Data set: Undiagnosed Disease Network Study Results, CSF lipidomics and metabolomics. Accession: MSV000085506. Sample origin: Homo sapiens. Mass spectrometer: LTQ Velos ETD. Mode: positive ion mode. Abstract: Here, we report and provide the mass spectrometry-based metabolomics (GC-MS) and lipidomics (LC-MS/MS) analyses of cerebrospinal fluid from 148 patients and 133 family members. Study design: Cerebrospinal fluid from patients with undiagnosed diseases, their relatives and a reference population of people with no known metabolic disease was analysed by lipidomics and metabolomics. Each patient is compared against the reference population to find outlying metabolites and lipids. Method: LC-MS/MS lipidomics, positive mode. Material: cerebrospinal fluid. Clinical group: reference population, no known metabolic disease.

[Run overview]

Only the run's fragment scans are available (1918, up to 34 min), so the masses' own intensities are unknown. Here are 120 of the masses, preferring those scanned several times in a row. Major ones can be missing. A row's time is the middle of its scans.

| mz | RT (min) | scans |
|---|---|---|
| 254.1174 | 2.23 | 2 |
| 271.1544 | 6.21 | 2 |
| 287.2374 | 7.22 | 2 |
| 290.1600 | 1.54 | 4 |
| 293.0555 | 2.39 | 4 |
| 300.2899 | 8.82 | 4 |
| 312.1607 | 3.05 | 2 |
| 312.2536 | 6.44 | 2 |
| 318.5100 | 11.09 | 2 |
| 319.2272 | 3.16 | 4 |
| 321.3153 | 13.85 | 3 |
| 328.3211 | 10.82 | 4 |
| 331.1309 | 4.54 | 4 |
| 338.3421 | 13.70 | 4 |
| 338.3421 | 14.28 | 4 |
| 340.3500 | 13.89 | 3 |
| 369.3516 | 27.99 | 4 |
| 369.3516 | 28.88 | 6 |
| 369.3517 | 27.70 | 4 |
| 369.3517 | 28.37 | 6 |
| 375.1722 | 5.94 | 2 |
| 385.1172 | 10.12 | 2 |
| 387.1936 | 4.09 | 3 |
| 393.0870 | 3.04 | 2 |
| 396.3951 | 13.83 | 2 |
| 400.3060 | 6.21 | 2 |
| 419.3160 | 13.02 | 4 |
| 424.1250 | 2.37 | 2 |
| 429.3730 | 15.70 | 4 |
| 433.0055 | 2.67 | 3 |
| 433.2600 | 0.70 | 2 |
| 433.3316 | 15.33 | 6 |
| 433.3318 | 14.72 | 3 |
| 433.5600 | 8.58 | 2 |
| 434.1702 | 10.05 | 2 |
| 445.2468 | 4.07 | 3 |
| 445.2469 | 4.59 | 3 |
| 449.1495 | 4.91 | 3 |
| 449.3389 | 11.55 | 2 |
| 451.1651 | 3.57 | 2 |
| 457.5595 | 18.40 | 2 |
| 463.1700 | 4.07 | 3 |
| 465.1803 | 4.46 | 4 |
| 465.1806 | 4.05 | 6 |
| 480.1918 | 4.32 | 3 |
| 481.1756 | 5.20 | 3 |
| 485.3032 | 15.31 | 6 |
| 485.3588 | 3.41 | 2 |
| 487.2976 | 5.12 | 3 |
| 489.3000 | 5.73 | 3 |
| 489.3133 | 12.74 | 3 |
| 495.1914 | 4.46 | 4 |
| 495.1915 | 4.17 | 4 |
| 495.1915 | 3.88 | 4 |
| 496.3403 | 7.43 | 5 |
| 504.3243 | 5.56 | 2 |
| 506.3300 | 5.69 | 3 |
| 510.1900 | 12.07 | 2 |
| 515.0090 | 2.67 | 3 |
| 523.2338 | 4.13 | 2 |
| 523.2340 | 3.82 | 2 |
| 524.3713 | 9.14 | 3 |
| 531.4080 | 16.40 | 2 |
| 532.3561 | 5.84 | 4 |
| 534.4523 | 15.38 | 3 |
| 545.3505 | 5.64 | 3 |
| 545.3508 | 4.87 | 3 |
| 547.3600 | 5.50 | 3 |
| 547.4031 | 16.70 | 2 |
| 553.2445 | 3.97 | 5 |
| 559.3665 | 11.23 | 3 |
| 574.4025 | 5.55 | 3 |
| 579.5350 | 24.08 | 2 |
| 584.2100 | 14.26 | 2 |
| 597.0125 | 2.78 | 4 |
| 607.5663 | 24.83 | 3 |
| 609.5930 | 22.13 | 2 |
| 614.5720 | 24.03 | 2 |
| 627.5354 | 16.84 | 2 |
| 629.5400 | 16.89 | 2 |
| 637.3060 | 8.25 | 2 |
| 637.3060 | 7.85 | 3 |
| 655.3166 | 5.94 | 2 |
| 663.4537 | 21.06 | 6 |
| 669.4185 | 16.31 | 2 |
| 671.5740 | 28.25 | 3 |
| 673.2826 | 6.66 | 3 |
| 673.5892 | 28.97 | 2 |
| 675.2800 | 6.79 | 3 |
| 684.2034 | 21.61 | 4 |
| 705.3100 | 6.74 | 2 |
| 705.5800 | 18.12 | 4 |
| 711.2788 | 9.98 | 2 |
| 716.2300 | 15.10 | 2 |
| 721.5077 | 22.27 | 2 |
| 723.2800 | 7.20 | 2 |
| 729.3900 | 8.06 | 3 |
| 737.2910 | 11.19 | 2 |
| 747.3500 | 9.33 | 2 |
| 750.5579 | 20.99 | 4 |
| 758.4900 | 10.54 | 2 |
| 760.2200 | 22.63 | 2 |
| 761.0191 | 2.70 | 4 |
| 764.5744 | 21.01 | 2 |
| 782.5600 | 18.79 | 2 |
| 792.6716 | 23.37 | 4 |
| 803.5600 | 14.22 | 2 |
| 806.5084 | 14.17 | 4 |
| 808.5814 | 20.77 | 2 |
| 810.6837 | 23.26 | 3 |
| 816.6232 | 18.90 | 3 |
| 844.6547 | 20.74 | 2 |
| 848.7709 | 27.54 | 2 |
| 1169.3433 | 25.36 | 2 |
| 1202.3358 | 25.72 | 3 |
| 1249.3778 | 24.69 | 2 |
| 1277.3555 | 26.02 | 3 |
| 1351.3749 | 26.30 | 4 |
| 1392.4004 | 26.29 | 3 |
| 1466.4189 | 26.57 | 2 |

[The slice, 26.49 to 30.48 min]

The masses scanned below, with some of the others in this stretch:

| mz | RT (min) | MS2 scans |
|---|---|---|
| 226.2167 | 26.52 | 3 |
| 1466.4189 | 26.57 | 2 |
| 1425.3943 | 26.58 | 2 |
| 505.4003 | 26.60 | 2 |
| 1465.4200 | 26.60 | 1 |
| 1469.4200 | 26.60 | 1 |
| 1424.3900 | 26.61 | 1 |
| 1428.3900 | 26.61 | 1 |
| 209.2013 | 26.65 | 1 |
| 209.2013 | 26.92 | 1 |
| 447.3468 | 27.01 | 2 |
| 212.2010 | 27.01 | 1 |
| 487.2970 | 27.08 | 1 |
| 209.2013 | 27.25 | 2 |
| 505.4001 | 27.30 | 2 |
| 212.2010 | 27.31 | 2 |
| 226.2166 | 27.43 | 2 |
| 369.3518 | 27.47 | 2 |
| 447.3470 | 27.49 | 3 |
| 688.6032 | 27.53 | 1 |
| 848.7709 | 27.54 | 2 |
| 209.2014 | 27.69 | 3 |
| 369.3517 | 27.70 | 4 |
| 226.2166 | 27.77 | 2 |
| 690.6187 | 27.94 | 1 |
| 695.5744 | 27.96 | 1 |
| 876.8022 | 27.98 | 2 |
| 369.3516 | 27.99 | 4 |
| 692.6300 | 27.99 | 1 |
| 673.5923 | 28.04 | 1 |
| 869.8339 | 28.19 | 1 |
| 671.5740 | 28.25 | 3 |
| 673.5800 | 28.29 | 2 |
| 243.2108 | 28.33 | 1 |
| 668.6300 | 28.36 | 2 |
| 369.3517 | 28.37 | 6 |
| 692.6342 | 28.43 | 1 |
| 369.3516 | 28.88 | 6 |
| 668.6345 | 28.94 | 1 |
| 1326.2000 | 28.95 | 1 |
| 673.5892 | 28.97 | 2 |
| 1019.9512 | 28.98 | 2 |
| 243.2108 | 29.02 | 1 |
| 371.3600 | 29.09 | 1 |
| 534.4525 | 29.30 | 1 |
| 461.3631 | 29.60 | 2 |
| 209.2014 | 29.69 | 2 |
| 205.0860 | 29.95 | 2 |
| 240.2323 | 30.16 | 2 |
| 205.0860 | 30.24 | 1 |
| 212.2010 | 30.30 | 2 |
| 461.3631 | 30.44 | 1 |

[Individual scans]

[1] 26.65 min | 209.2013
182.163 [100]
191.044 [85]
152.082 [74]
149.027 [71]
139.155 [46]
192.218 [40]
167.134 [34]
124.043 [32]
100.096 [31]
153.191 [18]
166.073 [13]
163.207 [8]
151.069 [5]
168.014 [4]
Tentative composition C13H25N2+. A better scan would help confirm this.

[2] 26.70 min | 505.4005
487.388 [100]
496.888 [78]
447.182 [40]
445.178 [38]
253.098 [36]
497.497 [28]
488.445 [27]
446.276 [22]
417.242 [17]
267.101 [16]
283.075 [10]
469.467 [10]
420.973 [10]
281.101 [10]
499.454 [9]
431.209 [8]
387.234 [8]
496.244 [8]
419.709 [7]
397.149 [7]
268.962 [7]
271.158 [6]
Tentative composition C30H53N2O4+.

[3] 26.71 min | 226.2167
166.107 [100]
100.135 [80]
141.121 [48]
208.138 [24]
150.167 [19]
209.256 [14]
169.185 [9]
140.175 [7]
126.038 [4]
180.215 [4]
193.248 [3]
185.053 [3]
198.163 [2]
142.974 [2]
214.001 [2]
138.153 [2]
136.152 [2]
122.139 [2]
Tentative composition C14H28NO+. A better scan would help confirm this.

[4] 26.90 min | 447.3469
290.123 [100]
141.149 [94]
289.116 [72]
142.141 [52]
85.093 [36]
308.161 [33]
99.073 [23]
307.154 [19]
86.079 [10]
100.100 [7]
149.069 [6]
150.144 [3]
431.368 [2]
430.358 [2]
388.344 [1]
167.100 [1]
Ion formula C28H47O4+; adduct and structure open. A better scan would help confirm this. Some main peaks are unassigned, so the spectrum may be mixed.

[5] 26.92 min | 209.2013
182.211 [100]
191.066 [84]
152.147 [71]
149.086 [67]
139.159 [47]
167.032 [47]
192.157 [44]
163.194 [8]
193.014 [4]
Ion formula C13H25N2+; adduct and structure open. A better scan would help confirm this.

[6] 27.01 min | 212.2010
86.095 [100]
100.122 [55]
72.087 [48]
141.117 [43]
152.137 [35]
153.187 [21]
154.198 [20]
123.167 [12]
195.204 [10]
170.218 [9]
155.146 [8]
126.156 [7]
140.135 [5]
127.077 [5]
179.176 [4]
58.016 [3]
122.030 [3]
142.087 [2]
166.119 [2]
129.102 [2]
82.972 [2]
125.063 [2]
Tentative composition C13H26NO+. Some main peaks are unassigned, so the spectrum may be mixed.

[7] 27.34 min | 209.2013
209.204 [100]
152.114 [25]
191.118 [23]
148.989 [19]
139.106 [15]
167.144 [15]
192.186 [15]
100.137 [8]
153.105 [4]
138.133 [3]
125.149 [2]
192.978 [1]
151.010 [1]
Tentative composition C13H25N2+. A better scan would help confirm this.

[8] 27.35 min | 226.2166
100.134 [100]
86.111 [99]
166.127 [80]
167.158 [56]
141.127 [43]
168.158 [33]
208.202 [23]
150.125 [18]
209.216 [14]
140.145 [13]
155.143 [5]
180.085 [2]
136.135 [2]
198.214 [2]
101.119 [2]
Tentative composition C14H28NO+. A better scan would help confirm this.

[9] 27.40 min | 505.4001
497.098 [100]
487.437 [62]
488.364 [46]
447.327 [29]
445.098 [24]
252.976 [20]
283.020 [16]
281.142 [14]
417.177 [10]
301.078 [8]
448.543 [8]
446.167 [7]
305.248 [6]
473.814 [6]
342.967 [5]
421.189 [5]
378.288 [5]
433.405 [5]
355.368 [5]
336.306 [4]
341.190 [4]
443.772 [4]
Tentative composition C30H53N2O4+. A better scan would help confirm this. Some main peaks are unassigned, so the spectrum may be mixed.

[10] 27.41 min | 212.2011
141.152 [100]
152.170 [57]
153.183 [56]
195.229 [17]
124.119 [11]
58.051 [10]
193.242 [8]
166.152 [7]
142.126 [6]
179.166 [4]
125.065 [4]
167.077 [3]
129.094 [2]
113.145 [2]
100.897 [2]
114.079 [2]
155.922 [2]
Tentative composition C13H26NO+.

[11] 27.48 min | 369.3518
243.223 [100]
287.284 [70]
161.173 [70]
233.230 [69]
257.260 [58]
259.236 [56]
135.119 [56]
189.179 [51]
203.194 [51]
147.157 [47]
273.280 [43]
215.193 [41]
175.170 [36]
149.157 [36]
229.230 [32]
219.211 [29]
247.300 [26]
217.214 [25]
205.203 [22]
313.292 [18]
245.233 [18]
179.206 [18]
Ion formula C27H45+; adduct and structure open. A better scan would help confirm this. Some main peaks are unassigned, so the spectrum may be mixed.

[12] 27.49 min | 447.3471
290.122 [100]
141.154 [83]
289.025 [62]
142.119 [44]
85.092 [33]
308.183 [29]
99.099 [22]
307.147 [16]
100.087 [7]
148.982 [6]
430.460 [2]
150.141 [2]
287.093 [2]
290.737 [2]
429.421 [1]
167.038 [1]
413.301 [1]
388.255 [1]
Tentative composition C28H47O4+. A better scan would help confirm this. Some main peaks are unassigned, so the spectrum may be mixed.

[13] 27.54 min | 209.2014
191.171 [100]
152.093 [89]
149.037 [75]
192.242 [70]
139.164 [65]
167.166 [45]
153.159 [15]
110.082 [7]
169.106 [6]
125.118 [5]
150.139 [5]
Ion formula C13H25N2+; adduct and structure open. A better scan would help confirm this.

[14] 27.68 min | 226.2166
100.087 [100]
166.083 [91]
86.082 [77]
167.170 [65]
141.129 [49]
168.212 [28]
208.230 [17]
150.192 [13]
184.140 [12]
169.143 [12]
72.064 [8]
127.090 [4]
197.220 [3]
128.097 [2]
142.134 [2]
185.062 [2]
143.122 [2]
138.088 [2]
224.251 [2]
Tentative composition C14H28NO+. A better scan would help confirm this.

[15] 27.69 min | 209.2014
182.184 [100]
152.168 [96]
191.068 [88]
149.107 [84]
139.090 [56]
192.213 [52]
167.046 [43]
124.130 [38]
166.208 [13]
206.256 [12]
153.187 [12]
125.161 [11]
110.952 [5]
Tentative composition C13H25N2+. A better scan would help confirm this.

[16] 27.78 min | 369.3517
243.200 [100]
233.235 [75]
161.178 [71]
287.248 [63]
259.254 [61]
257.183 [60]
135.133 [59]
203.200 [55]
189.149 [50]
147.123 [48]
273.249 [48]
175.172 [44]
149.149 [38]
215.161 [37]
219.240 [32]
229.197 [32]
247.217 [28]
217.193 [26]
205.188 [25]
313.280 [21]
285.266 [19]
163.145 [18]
Ion formula C27H45+; adduct and structure open. A better scan would help confirm this. Some main peaks are unassigned, so the spectrum may be mixed.

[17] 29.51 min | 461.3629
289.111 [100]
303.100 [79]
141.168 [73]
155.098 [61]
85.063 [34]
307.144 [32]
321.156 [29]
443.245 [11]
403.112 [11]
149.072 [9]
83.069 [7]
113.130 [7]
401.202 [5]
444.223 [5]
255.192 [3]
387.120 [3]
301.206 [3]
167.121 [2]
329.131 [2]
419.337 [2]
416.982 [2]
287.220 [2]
Tentative composition C29H49O4+. This ion alone may not settle the call. Some main peaks are unassigned, so the spectrum may be mixed.

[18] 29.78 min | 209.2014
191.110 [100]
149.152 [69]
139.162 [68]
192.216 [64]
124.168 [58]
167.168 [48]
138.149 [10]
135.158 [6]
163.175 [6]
Ion formula C13H25N2+; adduct and structure open. A better scan would help confirm this.

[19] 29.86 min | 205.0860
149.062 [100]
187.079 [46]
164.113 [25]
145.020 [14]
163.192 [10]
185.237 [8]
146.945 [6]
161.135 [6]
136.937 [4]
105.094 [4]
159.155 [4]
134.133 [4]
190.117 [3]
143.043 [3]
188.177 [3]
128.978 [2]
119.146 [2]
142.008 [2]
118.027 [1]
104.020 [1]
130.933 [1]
Tentative composition C12H13O3+. A better scan would help confirm this.

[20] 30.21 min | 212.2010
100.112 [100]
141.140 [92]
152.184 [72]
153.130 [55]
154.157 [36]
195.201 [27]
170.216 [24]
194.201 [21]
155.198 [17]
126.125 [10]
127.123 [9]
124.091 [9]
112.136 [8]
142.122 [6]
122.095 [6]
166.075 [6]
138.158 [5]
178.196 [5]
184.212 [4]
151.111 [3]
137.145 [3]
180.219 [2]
Likely formula C13H25NO ([M+H]+, ion C13H26NO+).

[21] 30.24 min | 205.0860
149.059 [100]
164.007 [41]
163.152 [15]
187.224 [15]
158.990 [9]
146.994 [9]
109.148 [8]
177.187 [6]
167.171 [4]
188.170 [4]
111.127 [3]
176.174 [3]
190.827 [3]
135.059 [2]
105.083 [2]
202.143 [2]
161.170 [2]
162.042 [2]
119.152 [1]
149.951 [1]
Tentative composition C12H13O3+. Confidence 0.79.
Annotated peaks: 149.059: C9H9O2+ loss of C3H4O

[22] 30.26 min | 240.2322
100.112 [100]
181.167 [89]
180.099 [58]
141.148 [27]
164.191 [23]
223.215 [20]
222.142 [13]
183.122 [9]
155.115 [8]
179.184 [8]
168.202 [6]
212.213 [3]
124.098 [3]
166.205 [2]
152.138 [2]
Tentative composition C15H30NO+. A better scan would help confirm this.

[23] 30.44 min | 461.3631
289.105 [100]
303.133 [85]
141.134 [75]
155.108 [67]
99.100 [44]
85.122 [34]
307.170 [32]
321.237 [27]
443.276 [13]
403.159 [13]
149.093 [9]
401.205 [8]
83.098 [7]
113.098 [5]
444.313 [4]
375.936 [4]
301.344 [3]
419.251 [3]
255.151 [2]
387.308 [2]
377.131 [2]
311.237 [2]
Tentative composition C29H49O4+. This ion alone may not settle the call. Some main peaks are unassigned, so the spectrum may be mixed.

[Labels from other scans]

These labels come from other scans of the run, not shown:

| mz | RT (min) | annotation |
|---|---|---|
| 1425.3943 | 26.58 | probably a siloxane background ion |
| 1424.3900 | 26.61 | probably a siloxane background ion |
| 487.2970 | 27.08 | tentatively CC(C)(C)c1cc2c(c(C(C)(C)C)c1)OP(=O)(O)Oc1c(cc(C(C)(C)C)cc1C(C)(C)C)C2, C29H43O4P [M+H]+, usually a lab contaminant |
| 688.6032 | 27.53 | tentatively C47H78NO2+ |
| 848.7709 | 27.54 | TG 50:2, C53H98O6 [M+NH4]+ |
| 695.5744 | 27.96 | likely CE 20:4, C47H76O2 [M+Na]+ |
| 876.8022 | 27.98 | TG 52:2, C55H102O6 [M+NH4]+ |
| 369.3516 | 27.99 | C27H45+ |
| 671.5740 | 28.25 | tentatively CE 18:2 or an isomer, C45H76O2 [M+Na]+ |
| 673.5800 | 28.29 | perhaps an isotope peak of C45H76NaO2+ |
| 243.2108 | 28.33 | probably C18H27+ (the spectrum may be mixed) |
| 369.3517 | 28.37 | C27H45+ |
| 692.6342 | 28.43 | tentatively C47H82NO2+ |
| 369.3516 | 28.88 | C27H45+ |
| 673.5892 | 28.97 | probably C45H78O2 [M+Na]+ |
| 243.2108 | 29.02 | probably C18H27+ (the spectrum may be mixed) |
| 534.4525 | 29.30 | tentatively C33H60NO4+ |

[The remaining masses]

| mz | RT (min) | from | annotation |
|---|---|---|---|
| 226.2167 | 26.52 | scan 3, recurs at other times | tentatively C14H28NO+ (perhaps background, or a peak's tail) |
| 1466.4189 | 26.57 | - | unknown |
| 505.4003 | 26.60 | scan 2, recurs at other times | tentatively C30H53N2O4+ (perhaps background, or a peak's tail) |
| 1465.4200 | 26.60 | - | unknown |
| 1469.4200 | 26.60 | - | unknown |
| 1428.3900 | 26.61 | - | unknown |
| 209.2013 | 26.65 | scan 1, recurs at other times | tentatively C13H25N2+ (perhaps background, or a peak's tail) |
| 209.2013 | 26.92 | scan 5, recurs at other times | probably C13H25N2+ (perhaps background, or a peak's tail) |
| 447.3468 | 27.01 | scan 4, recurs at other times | probably C28H47O4+ (the spectrum may be mixed) (perhaps background, or a peak's tail) |
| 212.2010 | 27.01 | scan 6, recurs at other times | tentatively C13H26NO+ (the spectrum may be mixed) (perhaps background, or a peak's tail) |
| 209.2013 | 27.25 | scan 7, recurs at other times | tentatively C13H25N2+ (perhaps background, or a peak's tail) |
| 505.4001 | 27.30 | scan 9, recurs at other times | tentatively C30H53N2O4+ (the spectrum may be mixed) (perhaps background, or a peak's tail) |
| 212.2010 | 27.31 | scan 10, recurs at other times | tentatively C13H26NO+ (perhaps background, or a peak's tail) |
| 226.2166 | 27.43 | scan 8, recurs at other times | tentatively C14H28NO+ (perhaps background, or a peak's tail) |
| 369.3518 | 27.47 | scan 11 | probably C27H45+ (the spectrum may be mixed) |
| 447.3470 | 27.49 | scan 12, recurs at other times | tentatively C28H47O4+ (the spectrum may be mixed) (perhaps background, or a peak's tail) |
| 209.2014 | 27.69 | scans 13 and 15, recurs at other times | probably C13H25N2+ (perhaps background, or a peak's tail) |
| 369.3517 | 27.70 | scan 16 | probably C27H45+ (the spectrum may be mixed) |
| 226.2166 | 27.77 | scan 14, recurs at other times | tentatively C14H28NO+ (perhaps background, or a peak's tail) |
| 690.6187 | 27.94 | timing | probably [M+NH4]+ of the molecule that gives 695.5744 (likely CE 20:4) |
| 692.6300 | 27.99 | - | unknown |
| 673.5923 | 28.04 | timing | probably [M+H]+ of the molecule that gives 695.5744 (likely CE 20:4) |
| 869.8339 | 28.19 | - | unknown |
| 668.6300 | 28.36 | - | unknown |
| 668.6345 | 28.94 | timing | probably [M+NH4]+ of the molecule that gives 673.5892 (C45H78O2) |
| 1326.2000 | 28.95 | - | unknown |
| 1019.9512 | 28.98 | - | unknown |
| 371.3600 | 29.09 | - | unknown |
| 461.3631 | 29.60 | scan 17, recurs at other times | tentatively C29H49O4+ (the spectrum may be mixed) (perhaps background, or a peak's tail) |
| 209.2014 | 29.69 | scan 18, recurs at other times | probably C13H25N2+ (perhaps background, or a peak's tail) |
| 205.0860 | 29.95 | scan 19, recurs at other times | tentatively C12H13O3+ (perhaps background, or a peak's tail) |
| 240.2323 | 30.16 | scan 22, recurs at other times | tentatively C15H30NO+ (perhaps background, or a peak's tail) |
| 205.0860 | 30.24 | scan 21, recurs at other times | tentatively C12H13O3+ (perhaps background, or a peak's tail) |
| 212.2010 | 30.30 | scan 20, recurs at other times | probably C13H25NO [M+H]+ (perhaps background, or a peak's tail) |
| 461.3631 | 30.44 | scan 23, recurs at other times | tentatively C29H49O4+ (the spectrum may be mixed) (perhaps background, or a peak's tail) |

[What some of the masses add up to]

- At 27.96 min, 3 masses probably come from one molecule, likely CE 20:4 (C47H76O2): 695.5744 [M+Na]+, 673.5923 [M+H]+ and 690.6187 [M+NH4]+.
- At 28.97 min, 2 masses probably come from one molecule, C45H78O2: 673.5892 [M+Na]+ and 668.6345 [M+NH4]+.